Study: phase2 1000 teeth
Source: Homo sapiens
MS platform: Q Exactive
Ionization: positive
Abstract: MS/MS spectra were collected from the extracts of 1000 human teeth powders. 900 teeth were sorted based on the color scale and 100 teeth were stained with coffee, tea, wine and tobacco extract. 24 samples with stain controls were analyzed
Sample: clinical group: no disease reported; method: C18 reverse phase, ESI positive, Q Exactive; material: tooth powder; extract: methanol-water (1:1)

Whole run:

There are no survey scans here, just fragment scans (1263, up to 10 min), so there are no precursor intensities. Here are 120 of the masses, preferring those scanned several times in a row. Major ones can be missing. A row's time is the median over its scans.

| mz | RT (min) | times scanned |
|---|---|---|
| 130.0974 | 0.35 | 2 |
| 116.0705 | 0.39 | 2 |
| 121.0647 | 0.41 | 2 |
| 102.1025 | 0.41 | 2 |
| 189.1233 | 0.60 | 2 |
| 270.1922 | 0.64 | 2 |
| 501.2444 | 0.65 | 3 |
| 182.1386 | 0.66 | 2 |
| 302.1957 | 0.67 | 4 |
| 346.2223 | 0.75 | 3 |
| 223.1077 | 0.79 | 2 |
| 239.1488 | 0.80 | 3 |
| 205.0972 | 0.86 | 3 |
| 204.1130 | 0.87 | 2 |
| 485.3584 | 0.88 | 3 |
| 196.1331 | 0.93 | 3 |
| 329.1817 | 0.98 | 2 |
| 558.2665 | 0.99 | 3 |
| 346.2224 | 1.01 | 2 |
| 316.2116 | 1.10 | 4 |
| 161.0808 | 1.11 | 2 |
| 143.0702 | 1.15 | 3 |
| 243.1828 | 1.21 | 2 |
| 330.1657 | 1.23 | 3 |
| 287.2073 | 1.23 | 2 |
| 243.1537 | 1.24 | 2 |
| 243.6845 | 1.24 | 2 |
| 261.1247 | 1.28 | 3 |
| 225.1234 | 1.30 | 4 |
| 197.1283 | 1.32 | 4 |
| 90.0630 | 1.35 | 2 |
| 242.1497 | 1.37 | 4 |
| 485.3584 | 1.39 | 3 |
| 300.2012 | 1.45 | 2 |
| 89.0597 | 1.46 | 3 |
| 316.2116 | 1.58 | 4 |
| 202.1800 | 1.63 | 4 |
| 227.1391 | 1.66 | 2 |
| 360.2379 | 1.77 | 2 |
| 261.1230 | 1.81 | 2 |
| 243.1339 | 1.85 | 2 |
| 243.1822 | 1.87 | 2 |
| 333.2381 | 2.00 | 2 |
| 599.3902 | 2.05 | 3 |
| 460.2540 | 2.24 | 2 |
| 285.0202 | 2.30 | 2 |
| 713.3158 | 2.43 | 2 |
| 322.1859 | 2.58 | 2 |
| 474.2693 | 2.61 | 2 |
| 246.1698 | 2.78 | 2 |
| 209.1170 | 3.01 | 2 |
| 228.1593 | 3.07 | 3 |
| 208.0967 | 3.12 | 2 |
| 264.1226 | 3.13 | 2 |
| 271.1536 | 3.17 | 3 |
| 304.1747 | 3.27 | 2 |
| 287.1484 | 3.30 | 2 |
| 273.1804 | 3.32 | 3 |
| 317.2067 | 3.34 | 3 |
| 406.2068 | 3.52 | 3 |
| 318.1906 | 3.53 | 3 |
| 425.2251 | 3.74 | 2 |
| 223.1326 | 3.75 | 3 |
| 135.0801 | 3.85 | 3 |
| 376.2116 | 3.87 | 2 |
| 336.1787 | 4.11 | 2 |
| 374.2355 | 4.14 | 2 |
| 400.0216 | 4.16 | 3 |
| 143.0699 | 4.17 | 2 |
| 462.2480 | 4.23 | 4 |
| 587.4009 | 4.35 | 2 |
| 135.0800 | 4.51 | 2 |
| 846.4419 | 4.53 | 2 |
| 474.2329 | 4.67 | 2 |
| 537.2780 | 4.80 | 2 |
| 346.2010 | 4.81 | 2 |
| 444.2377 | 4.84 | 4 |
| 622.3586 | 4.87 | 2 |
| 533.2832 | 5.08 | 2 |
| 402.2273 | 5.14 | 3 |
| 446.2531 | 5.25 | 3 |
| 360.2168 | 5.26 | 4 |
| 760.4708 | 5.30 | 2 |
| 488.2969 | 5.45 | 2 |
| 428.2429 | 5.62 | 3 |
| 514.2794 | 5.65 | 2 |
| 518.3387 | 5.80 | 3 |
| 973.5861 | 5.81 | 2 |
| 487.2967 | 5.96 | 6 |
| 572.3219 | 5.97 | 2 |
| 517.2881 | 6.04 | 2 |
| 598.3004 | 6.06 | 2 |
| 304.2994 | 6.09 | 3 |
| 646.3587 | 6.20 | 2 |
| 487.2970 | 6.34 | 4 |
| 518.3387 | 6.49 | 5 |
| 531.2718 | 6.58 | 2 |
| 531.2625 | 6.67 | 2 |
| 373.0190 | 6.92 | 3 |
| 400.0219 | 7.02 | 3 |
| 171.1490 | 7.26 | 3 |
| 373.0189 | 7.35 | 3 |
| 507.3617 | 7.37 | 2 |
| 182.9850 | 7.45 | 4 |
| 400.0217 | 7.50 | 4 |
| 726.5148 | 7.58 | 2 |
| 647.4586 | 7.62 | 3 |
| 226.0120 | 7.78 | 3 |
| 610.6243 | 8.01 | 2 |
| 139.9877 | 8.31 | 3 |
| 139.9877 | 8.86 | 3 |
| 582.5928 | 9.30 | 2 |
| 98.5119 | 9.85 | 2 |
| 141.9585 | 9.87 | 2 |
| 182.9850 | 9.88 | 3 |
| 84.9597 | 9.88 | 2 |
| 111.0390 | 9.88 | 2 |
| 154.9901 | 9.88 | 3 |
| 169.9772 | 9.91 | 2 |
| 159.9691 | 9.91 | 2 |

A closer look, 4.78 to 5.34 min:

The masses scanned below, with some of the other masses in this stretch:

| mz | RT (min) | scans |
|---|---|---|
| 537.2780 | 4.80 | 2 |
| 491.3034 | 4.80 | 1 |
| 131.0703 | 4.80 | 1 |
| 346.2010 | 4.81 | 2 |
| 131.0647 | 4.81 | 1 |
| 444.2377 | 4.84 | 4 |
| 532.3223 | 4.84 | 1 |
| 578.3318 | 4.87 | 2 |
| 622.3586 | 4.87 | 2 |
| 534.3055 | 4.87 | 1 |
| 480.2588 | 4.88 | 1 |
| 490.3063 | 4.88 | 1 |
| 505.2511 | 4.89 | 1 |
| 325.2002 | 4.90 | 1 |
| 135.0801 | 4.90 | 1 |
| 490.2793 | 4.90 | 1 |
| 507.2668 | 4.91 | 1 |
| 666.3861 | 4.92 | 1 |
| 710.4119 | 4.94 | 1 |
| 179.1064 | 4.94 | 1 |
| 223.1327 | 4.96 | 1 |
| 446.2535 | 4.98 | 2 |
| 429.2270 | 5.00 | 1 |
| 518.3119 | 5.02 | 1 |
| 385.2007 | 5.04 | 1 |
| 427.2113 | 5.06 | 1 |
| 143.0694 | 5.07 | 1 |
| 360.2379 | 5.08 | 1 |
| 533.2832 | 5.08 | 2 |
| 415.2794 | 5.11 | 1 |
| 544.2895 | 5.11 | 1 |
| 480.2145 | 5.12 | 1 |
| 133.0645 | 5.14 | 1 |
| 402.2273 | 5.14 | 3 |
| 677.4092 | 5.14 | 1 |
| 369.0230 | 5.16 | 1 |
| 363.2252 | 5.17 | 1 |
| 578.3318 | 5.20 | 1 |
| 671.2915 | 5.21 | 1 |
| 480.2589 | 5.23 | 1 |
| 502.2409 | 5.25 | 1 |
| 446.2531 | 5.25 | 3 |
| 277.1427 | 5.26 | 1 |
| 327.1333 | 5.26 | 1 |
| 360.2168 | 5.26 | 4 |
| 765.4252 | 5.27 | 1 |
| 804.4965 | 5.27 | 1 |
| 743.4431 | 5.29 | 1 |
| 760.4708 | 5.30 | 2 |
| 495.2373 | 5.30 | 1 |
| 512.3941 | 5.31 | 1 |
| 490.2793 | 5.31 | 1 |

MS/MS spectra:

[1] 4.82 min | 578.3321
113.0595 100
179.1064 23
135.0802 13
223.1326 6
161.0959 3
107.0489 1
C31H48NO9+; most likely C31H44O9 as [M+NH4]+. No structure assigned.
Chance of each structure for C31H44O9 [M+NH4]+: 0.18 C=C(C)C(=O)OCCOCCOCCOCCOc1ccc(C(C)(C)c2ccc(OCCOCCO)cc2)cc1 (in silico) | 0.82 none of these
Peaks: m/z 113.0595 C6H9O2+ | m/z 135.0802 C9H11O+ | m/z 179.1064 C11H15O2+ | m/z 223.1326 C13H19O3+

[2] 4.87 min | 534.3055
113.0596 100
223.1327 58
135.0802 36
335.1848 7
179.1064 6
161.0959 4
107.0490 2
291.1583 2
C29H44NO8+; most likely C29H40O8 as [M+NH4]+. No structure assigned. Likely class: Benzene and substituted derivatives.
Chance of each structure for C29H40O8 [M+NH4]+: 0.15 C=C(C)C(=O)OCCOCCOCCOc1ccc(C(C)(C)c2ccc(OCCOCCO)cc2)cc1 (in silico) | 0.85 none of these
Peaks: m/z 113.0596 C6H9O2+ | m/z 135.0802 C9H11O+ | m/z 179.1064 C11H15O2+ | m/z 223.1327 C13H19O3+ | m/z 335.1848 C19H27O5+

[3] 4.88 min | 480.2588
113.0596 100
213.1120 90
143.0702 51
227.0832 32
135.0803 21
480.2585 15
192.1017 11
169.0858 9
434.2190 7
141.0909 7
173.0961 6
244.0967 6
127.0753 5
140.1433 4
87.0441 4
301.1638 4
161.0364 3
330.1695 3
Tentative composition C25H38NO8+.
Peaks: m/z 113.0596 C6H9O2+ | m/z 127.0753 C7H11O2+ | m/z 135.0803 C9H11O+ | m/z 140.1433 C9H18N+ | m/z 141.0909 C8H13O2+ | m/z 143.0702 C7H11O3+ | m/z 169.0858 C9H13O3+ | m/z 173.0961 C12H13O+ | m/z 192.1017 C11H14NO2+ | m/z 213.1120 C11H17O4+ | m/z 244.0967 C14H14NO3+ | m/z 434.2190 C23H32NO7+ (loss of C2H6O) | m/z 480.2585 C25H38NO8+ precursor

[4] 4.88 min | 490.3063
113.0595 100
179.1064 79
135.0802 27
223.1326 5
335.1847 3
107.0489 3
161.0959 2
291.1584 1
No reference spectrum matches. No formula scored well. By mass alone: 135.0802 C9H11O+, 113.0595 C6H9O2+.

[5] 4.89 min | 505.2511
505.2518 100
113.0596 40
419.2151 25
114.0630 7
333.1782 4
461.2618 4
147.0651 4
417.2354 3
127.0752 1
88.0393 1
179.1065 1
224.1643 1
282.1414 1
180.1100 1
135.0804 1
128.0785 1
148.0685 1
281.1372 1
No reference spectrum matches. Ranked ion formulas (unconfirmed): C24H38N2NaO8+, score 0.21. By mass alone: 147.0651 C6H11O4+, 113.0596 C6H9O2+.

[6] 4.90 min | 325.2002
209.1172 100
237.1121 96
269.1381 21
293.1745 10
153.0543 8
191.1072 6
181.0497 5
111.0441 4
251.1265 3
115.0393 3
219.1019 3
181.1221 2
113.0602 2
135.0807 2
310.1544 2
C18H29O5+; most likely C18H28O5 as [M+H]+. No structure assigned.
Peaks: m/z 111.0441 C6H7O2+ | m/z 153.0543 C8H9O3+ | m/z 181.0497 C9H9O4+ | m/z 191.1072 C12H15O2+ | m/z 209.1172 C12H17O3+ | m/z 237.1121 C13H17O4+ (loss of C5H12O) | m/z 269.1381 C14H21O5+ (loss of C4H8) | m/z 293.1745 C17H25O4+ (loss of CH4O)

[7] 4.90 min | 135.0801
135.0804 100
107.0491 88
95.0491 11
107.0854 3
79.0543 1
The ion is C9H11O+. Likely class: Phenol ethers.
Peaks: m/z 95.0491 C6H7O+ (loss of C3H4) | m/z 107.0491 C7H7O+ (loss of C2H4) | m/z 135.0804 C9H11O+ precursor

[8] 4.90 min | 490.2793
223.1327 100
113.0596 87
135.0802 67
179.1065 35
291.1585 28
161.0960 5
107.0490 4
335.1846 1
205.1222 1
C27H40NO7+; most likely C27H36O7 as [M+NH4]+. No structure assigned. Likely class: Benzene and substituted derivatives.
Peaks: m/z 107.0490 C7H7O+ | m/z 113.0596 C6H9O2+ | m/z 135.0802 C9H11O+ | m/z 161.0960 C11H13O+ | m/z 179.1065 C11H15O2+ | m/z 223.1327 C13H19O3+ | m/z 291.1585 C17H23O4+

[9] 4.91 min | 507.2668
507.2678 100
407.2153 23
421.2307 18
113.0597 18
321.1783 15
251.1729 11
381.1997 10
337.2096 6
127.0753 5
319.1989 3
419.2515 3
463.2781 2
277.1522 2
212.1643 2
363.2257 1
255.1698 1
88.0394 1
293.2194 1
C24H40N2NaO8+; most likely C24H40N2O8 as [M+Na]+. No structure assigned. Likely class: Carboxylic acids and derivatives.
Peaks: m/z 88.0394 C3H6NO2+ | m/z 113.0597 C6H9O2+ | m/z 127.0753 C7H11O2+ | m/z 212.1643 C12H22NO2+ | m/z 251.1729 C12H24N2NaO2+ | m/z 255.1698 C13H23N2O3+ | m/z 277.1522 C13H22N2NaO3+ | m/z 293.2194 C15H30N2NaO2+ | m/z 319.1989 C16H28N2NaO3+ | m/z 321.1783 C15H26N2NaO4+ | m/z 337.2096 C16H30N2NaO4+ | m/z 363.2257 C18H32N2NaO4+ | m/z 381.1997 C17H30N2NaO6+ | m/z 407.2153 C19H32N2NaO6+ | m/z 419.2515 C21H36N2NaO5+ (loss of C3H4O3) | m/z 421.2307 C20H34N2NaO6+ (loss of C4H6O2) | m/z 463.2781 C23H40N2NaO6+ (loss of CO2) | m/z 507.2678 C24H40N2NaO8+ precursor

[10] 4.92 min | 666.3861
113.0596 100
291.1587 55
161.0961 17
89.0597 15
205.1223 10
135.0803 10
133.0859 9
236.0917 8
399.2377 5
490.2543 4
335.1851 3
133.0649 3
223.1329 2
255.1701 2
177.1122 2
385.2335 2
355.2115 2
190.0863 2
C35H56NO11+; most likely C35H52O11 as [M+NH4]+. No structure assigned.
Chance of each structure for C35H52O11 [M+NH4]+: 0.08 C=C(C)C(=O)OCCOCCOCCOc1ccc(C(C)(C)c2ccc(OCCOCCOCCOCCOCCO)cc2)cc1 (in silico) | 0.05 C=C(C)C(=O)OCCOCCOCCOCCOCCOCCOc1ccc(C(C)(C)c2ccc(OCCOCCO)cc2)cc1 (in silico) | 0.87 none of these
Peaks: m/z 89.0597 C4H9O2+ | m/z 113.0596 C6H9O2+ | m/z 133.0859 C6H13O3+ | m/z 135.0803 C9H11O+ | m/z 161.0961 C11H13O+ | m/z 205.1223 C13H17O2+ | m/z 236.0917 C12H14NO4+ | m/z 291.1587 C17H23O4+ | m/z 399.2377 C21H35O7+

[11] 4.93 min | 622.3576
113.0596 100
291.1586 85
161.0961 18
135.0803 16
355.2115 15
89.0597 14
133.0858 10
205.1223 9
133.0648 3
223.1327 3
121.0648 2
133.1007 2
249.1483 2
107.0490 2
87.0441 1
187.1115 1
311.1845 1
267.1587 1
C33H52NO10+; most likely C33H48O10 as [M+NH4]+. No structure assigned. Likely class: Benzene and substituted derivatives.
Chance of each structure for C33H48O10 [M+NH4]+: 0.15 C=C(C)C(=O)OCCOCCOc1ccc(C(C)(C)c2ccc(OCCOCCOCCOCCOCCO)cc2)cc1 (in silico) | 0.05 C=C(C)C(=O)OCCOCCOCCOc1ccc(C(C)(C)c2ccc(OCCOCCOCCOCCO)cc2)cc1 (in silico) | 0.80 none of these
Peaks: m/z 89.0597 C4H9O2+ | m/z 113.0596 C6H9O2+ | m/z 133.0858 C6H13O3+ | m/z 135.0803 C9H11O+ | m/z 161.0961 C11H13O+ | m/z 205.1223 C13H17O2+ | m/z 291.1586 C17H23O4+ | m/z 355.2115 C19H31O6+

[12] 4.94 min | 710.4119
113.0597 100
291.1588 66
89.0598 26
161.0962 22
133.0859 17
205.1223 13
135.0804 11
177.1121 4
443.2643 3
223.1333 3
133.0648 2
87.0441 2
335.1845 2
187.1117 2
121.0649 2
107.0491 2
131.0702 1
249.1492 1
C37H60NO12+; most likely C37H56O12 as [M+NH4]+. No structure assigned. Likely class: Benzene and substituted derivatives.
Peaks: m/z 89.0598 C4H9O2+ | m/z 113.0597 C6H9O2+ | m/z 133.0859 C6H13O3+ | m/z 135.0804 C9H11O+ | m/z 161.0962 C11H13O+ | m/z 177.1121 C8H17O4+ | m/z 205.1223 C13H17O2+ | m/z 291.1588 C17H23O4+

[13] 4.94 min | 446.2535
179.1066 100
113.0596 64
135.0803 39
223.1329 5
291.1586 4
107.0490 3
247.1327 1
The ion is C25H36NO6+.
Peaks: m/z 113.0596 C6H9O2+ | m/z 135.0803 C9H11O+ | m/z 179.1066 C11H15O2+ | m/z 223.1329 C13H19O3+ | m/z 291.1586 C17H23O4+

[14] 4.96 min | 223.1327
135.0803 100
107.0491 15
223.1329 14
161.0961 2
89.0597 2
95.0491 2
The ion is C13H19O3+.
Peaks: m/z 107.0491 C7H7O+ | m/z 135.0803 C9H11O+ (loss of C4H8O2) | m/z 223.1329 C13H19O3+ precursor

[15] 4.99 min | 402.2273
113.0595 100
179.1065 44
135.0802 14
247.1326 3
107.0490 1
C23H32NO5+; most likely C23H28O5 as [M+NH4]+. No structure assigned. Likely class: Benzene and substituted derivatives.
Chance of each structure for C23H28O5 [M+NH4]+: 0.20 C=C(C)C(=O)OCCOc1ccc(C(C)(C)c2ccc(OCCO)cc2)cc1 (in silico) | 0.80 none of these
Peaks: m/z 113.0595 C6H9O2+ | m/z 135.0802 C9H11O+ | m/z 179.1065 C11H15O2+

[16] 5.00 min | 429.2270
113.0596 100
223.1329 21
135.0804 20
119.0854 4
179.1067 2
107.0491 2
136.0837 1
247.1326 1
The ion is C25H33O6+. Likely class: Benzene and substituted derivatives.
Peaks: m/z 113.0596 C6H9O2+ | m/z 135.0804 C9H11O+ | m/z 223.1329 C13H19O3+

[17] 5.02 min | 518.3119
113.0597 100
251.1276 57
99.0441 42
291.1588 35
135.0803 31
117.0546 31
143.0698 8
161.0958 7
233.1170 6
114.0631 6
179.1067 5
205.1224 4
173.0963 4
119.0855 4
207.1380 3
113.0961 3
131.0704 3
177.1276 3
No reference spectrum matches. Ranked ion formulas (unconfirmed): C29H44NO7+, score 0.56. If C29H44NO7+: assigned ions: 291.1588 C17H23O4+, 251.1276 C14H19O4+, 233.1170 C14H17O3+, 205.1224 C13H17O2+, 179.1067 C11H15O2+, 173.0963 C12H13O+, 161.0958 C11H13O+, 143.0698 C7H11O3+, 135.0803 C9H11O+, 117.0546 C5H9O3+, 113.0597 C6H9O2+, 99.0441 C5H7O2+.

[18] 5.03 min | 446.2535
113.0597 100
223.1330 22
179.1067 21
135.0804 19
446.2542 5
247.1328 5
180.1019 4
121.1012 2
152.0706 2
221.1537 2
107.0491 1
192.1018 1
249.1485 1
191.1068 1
The ion is C25H36NO6+. Likely class: Benzene and substituted derivatives.
Peaks: m/z 113.0597 C6H9O2+ | m/z 135.0804 C9H11O+ | m/z 179.1067 C11H15O2+ | m/z 180.1019 C10H14NO2+ | m/z 223.1330 C13H19O3+ | m/z 247.1328 C15H19O3+ | m/z 446.2542 C25H36NO6+ precursor

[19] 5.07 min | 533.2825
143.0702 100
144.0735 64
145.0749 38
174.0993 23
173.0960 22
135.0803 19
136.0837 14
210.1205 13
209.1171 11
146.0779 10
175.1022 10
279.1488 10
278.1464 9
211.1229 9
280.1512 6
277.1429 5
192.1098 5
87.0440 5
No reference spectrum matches. No formula scored well. By mass alone: 143.0702 C7H11O3+, 135.0803 C9H11O+.

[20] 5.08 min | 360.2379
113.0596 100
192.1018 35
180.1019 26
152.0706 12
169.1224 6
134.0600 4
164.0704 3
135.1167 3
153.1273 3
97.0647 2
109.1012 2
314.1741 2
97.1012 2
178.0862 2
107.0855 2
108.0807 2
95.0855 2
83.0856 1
Tentative composition C18H34NO6+.
Peaks: m/z 113.0596 C6H9O2+ | m/z 152.0706 C8H10NO2+ | m/z 169.1224 C10H17O2+ | m/z 180.1019 C10H14NO2+ | m/z 192.1018 C11H14NO2+

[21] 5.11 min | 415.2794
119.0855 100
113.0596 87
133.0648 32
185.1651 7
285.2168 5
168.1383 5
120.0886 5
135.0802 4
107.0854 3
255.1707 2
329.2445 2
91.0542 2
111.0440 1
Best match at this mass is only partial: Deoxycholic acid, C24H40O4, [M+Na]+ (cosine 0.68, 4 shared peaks). Ranked ion formulas (unconfirmed): C21H39N2O6+, score 0.82. Top candidate: [M+H]+ of C21H38N2O6. If C21H39N2O6+: assigned ions: 285.2168 C15H29N2O3+, 185.1651 C10H21N2O+, 168.1383 C10H18NO+, 135.0802 C9H11O+, 133.0648 C9H9O+, 119.0855 C9H11+, 113.0596 C6H9O2+.

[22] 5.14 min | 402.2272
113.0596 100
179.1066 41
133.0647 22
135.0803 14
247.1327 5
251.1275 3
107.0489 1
The ion is C23H32NO5+.
Peaks: m/z 113.0596 C6H9O2+ | m/z 133.0647 C9H9O+ | m/z 135.0803 C9H11O+ | m/z 179.1066 C11H15O2+ | m/z 247.1327 C15H19O3+

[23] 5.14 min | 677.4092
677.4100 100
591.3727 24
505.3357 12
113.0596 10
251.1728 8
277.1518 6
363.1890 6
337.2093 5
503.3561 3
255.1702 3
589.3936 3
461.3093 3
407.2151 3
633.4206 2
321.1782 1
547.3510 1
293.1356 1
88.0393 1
Tentative composition C33H58N4NaO9+.
Peaks: m/z 113.0596 C6H9O2+ | m/z 251.1728 C12H24N2NaO2+ | m/z 255.1702 C13H23N2O3+ | m/z 277.1518 C13H22N2NaO3+ | m/z 321.1782 C15H26N2NaO4+ | m/z 363.1890 C17H28N2NaO5+ | m/z 633.4206 C32H58N4NaO7+ (loss of CO2) | m/z 677.4100 C33H58N4NaO9+ precursor

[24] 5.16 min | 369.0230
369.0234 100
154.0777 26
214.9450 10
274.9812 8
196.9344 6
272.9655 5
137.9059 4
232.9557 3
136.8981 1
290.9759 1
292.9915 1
Reads as inorganic or metal-containing ion.

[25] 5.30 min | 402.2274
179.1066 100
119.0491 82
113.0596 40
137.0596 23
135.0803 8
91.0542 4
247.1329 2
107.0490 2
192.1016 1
The ion is C23H32NO5+. Likely class: Benzene and substituted derivatives.
Peaks: m/z 113.0596 C6H9O2+ | m/z 119.0491 C8H7O+ | m/z 135.0803 C9H11O+ | m/z 137.0596 C8H9O2+ | m/z 179.1066 C11H15O2+

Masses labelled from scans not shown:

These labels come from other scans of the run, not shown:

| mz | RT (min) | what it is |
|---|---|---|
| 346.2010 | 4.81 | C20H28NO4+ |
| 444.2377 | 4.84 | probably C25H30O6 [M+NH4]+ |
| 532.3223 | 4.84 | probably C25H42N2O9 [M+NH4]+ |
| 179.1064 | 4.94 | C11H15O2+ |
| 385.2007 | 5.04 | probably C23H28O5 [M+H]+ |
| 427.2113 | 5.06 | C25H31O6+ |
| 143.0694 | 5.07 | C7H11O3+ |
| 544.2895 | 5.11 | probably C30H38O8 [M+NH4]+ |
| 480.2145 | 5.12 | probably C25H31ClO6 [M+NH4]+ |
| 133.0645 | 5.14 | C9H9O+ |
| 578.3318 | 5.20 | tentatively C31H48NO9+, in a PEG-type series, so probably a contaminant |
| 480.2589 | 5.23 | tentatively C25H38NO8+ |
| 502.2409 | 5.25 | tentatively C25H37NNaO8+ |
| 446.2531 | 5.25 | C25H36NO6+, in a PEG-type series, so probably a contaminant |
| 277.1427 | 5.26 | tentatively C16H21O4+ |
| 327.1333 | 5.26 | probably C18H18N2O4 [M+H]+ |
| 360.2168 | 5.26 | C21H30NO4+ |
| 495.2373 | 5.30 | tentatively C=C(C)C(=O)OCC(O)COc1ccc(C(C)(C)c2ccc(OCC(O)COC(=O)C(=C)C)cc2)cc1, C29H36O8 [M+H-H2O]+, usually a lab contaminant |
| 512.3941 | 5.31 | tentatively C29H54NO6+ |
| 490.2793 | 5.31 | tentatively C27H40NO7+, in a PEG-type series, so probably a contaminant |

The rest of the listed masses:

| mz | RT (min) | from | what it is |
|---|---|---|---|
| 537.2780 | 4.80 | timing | probably [M+Na]+ of the molecule that gives 532.3223 (C25H42N2O9) |
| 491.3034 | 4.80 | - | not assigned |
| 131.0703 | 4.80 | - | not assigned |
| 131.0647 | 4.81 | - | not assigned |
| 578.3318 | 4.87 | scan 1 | probably C31H44O9 [M+NH4]+, in a PEG-type series, so probably a contaminant |
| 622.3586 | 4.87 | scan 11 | probably C33H48O10 [M+NH4]+, in a PEG-type series, so probably a contaminant |
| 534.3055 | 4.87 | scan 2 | probably C29H40O8 [M+NH4]+, in a PEG-type series, so probably a contaminant |
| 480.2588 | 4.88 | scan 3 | tentatively C25H38NO8+ |
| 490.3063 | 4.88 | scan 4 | not assigned |
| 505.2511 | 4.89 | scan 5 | not assigned |
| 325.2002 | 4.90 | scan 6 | probably C18H28O5 [M+H]+ |
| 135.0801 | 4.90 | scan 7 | C9H11O+ |
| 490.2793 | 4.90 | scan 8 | probably C27H36O7 [M+NH4]+, in a PEG-type series, so probably a contaminant |
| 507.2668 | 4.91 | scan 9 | probably C24H40N2O8 [M+Na]+ |
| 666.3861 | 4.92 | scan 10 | probably C35H52O11 [M+NH4]+, in a PEG-type series, so probably a contaminant |
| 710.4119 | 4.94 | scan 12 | probably C37H56O12 [M+NH4]+, in a PEG-type series, so probably a contaminant |
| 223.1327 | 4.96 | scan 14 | C13H19O3+ |
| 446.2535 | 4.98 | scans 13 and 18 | C25H36NO6+, in a PEG-type series, so probably a contaminant |
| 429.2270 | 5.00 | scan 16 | C25H33O6+ |
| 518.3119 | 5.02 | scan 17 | not assigned |
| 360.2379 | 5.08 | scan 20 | tentatively C18H34NO6+ |
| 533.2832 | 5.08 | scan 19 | not assigned |
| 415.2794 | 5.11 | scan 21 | not assigned |
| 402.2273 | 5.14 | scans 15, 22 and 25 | probably C23H28O5 [M+NH4]+, in a PEG-type series, so probably a contaminant |
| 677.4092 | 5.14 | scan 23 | tentatively C33H58N4NaO9+ |
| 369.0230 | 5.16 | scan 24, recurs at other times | probably an inorganic or metal-containing ion (perhaps background, or a peak's tail) |
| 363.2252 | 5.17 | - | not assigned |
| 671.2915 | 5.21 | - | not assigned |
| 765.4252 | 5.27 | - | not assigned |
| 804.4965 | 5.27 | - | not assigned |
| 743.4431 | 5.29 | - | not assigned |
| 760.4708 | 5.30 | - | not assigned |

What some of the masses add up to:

- At 4.84 min, 2 masses probably come from one molecule, C25H42N2O9: 532.3223 [M+NH4]+ and 537.2780 [M+Na]+.